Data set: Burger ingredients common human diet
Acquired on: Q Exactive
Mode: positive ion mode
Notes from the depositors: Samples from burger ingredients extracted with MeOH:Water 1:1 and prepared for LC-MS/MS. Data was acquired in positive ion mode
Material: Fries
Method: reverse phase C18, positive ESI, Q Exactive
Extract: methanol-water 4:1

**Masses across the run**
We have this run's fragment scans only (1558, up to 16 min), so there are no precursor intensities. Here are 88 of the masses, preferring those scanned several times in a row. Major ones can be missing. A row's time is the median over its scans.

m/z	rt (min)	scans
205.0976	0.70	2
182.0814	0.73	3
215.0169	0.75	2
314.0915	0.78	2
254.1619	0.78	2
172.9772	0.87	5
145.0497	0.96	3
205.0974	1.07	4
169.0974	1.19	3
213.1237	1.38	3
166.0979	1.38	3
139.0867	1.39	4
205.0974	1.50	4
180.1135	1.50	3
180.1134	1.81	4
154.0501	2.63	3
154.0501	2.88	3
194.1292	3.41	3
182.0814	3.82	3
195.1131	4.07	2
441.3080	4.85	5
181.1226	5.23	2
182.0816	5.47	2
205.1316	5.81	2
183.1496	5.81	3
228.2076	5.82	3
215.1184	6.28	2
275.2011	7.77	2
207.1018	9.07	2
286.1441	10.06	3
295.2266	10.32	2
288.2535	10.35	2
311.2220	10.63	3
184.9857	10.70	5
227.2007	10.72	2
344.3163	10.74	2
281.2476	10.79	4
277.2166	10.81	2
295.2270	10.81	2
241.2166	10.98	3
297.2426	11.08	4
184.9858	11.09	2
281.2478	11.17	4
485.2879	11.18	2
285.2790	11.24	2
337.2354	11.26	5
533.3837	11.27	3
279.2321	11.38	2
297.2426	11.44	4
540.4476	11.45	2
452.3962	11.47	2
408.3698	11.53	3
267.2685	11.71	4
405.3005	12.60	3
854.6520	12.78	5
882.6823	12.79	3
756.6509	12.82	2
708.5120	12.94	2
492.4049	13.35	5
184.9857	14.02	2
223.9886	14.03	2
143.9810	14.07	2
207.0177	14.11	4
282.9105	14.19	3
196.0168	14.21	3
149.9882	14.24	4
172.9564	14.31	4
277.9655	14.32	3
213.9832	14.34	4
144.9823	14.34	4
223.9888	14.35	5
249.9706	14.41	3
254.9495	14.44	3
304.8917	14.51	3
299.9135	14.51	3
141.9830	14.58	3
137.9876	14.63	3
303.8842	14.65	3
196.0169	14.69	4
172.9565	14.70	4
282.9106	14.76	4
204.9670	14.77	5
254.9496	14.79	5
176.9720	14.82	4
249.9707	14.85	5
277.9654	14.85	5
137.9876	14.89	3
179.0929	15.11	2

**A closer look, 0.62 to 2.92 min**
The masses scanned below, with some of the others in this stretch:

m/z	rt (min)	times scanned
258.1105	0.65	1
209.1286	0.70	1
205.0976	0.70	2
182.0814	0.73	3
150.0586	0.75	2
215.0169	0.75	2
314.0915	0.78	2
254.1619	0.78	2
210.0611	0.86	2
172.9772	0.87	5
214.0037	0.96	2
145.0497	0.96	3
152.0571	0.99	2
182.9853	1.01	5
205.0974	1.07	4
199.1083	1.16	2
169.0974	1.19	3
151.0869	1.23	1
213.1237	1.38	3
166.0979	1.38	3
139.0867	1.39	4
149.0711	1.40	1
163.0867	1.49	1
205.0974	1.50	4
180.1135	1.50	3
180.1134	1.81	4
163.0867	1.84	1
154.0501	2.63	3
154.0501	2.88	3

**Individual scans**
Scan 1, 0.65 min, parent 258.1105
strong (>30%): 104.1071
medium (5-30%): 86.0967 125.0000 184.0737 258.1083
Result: Level 2: Glycero-3-phosphocholine | C8H21NO6P | [M]+ | C[N+](C)(C)CCOP(=O)(O)OCC(O)CO.
Peak formulas, by exact mass:
- m/z 86.0967 C5H12N+ (loss of C3H9O6P)
- m/z 104.1071 C5H14NO+ (loss of C3H7O5P)
- m/z 125.0000 C2H6O4P+ (loss of C6H15NO2)
- m/z 184.0737 C5H15NO4P+ (loss of C3H6O2)
- m/z 258.1083 C8H21NO6P+ (precursor)

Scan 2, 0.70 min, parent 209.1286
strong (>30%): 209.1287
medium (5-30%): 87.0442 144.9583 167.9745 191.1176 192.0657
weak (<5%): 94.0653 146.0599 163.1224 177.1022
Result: Composition C11H17N2O2+; not identified further. (p = 0.96).
Peak formulas, by exact mass:
- m/z 87.0442 C4H7O2+ (loss of C7H10N2)
- m/z 94.0653 C6H8N+ (loss of C5H9NO2)
- m/z 146.0599 C9H8NO+
- m/z 163.1224 C10H15N2+ (loss of CH2O2)
- m/z 177.1022 C10H13N2O+ (loss of CH4O)
- m/z 191.1176 C11H15N2O+ (loss of H2O)
- m/z 209.1287 C11H17N2O2+ (precursor)

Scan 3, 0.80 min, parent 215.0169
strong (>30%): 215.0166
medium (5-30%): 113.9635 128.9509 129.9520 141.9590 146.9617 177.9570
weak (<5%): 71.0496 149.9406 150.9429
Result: Composition C6H8NaO7+; not identified further. This ion alone may not settle the call.

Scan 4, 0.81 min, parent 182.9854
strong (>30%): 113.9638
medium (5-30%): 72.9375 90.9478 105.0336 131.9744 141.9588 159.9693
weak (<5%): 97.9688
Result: Reads as inorganic or metal-containing ion. (p = 0.80)

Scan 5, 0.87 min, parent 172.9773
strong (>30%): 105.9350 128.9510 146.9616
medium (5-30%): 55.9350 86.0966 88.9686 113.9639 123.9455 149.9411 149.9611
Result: Reads as inorganic or metal-containing ion. (p = 0.80)

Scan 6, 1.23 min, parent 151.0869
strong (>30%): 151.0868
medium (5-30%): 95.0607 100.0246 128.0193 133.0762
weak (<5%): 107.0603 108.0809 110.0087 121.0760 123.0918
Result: Composition C8H11N2O+; not identified further. (p = 0.96).
Peak formulas, by exact mass:
- m/z 95.0607 C5H7N2+ (loss of C3H4O)
- m/z 107.0603 C6H7N2+ (loss of C2H4O)
- m/z 108.0809 C7H10N+ (loss of HNCO)
- m/z 121.0760 C7H9N2+ (loss of CH2O)
- m/z 123.0918 C7H11N2+ (loss of CO)
- m/z 133.0762 C8H9N2+ (loss of H2O)
- m/z 151.0868 C8H11N2O+ (precursor)

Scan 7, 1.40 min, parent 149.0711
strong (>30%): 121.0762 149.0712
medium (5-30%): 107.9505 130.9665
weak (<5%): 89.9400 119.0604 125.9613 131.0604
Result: Composition C8H9N2O+; not identified further. (p = 0.97).
Peak formulas, by exact mass:
- m/z 119.0604 C7H7N2+ (loss of CH2O)
- m/z 121.0762 C7H9N2+ (loss of CO)
- m/z 131.0604 C8H7N2+ (loss of H2O)
- m/z 149.0712 C8H9N2O+ (precursor)

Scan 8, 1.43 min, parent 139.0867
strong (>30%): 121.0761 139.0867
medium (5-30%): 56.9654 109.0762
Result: Likely formula C7H10N2O ([M+H]+, ion C7H11N2O+). (p = 0.91).
Peak formulas, by exact mass:
- m/z 109.0762 C6H9N2+ (loss of CH2O)
- m/z 121.0761 C7H9N2+ (loss of H2O)
- m/z 139.0867 C7H11N2O+ (precursor)
Ranked candidates for C7H10N2O [M+H]+:
- 2-(3-methylpyrazin-2-yl)ethanol, Cc1nccnc1CCO, p=30%
- 2-(6-methylpyrazin-2-yl)ethanol, Cc1cncc(CCO)n1, p=21%
- 2-(5-methylpyrazin-2-yl)ethanol, Cc1cnc(CCO)cn1, p=5%
- 3-(2-methyl-1H-imidazol-5-yl)prop-2-en-1-ol, Cc1ncc(C=CCO)[nH]1, p=3%
- none of these, p=41%

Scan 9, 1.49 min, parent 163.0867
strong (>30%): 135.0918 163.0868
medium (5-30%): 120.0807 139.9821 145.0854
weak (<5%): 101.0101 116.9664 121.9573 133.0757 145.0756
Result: Composition C9H11N2O+; not identified further. (p = 0.99).
Peak formulas, by exact mass:
- m/z 120.0807 C8H10N+ (loss of HNCO)
- m/z 133.0757 C8H9N2+ (loss of CH2O)
- m/z 135.0918 C8H11N2+ (loss of CO)
- m/z 145.0756 C9H9N2+ (loss of H2O)
- m/z 163.0868 C9H11N2O+ (precursor)

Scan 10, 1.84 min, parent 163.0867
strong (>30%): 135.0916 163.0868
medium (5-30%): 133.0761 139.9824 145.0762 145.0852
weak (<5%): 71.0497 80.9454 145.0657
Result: Composition C9H11N2O+; not identified further. (p = 0.99).
Peak formulas, by exact mass:
- m/z 71.0497 C4H7O+ (loss of C5H4N2)
- m/z 133.0761 C8H9N2+ (loss of CH2O)
- m/z 135.0916 C8H11N2+ (loss of CO)
- m/z 145.0762 C9H9N2+ (loss of H2O)
- m/z 163.0868 C9H11N2O+ (precursor)

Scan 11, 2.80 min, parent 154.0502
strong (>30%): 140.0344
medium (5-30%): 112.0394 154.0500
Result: Likely formula C7H7NO3 ([M+H]+, ion C7H8NO3+). (p = 0.99).
Peak formulas, by exact mass:
- m/z 112.0394 C5H6NO2+ (loss of C2H2O)
- m/z 140.0344 C6H6NO3+ (loss of CH2)
- m/z 154.0500 C7H8NO3+ (precursor)
Ranked candidates for C7H7NO3 [M+H]+:
- methyl 3-hydroxypyridine-2-carboxylate, COC(=O)c1ncccc1O, p=9%
- methyl 5-hydroxypyridine-2-carboxylate, COC(=O)c1ccc(O)cn1, p=3%
- none of these, p=88%

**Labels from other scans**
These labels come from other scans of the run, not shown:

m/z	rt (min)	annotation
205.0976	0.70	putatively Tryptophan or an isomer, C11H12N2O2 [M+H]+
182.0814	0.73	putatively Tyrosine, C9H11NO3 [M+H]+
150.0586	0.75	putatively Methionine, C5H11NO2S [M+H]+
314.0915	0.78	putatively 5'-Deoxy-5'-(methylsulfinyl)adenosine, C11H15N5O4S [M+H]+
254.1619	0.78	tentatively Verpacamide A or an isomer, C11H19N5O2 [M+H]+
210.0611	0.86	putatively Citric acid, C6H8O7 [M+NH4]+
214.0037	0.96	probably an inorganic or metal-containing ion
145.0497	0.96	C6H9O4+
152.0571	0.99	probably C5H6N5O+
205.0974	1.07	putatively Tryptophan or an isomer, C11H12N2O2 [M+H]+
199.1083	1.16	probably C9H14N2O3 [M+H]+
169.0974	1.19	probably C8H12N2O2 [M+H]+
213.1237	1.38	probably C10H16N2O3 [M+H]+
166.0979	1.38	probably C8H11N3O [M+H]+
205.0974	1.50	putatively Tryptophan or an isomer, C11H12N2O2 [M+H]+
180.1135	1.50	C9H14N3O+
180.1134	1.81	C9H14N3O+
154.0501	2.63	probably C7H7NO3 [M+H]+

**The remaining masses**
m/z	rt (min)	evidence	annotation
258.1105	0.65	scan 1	putatively Glycero-3-phosphocholine, C8H21NO6P [M]+
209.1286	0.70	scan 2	C11H17N2O2+
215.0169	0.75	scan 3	probably C6H8NaO7+
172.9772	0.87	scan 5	probably an inorganic or metal-containing ion
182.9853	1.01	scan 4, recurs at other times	probably an inorganic or metal-containing ion (perhaps background, or a peak's tail)
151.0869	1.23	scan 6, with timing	probably [M+H-H2O]+ of the molecule that gives 169.0974 (C8H12N2O2)
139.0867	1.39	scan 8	probably C7H10N2O [M+H]+
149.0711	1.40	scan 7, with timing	probably [M+H-NH3]+ of the molecule that gives 166.0979 (C8H11N3O)
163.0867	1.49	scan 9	C9H11N2O+
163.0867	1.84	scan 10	C9H11N2O+
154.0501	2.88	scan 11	probably C7H7NO3 [M+H]+

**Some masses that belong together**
- At 1.19 min, 2 masses probably come from one molecule, C8H12N2O2: 169.0974 [M+H]+ and 151.0869 [M+H-H2O]+.
- At 1.38 min, 2 masses probably come from one molecule, C8H11N3O: 166.0979 [M+H]+ and 149.0711 [M+H-NH3]+.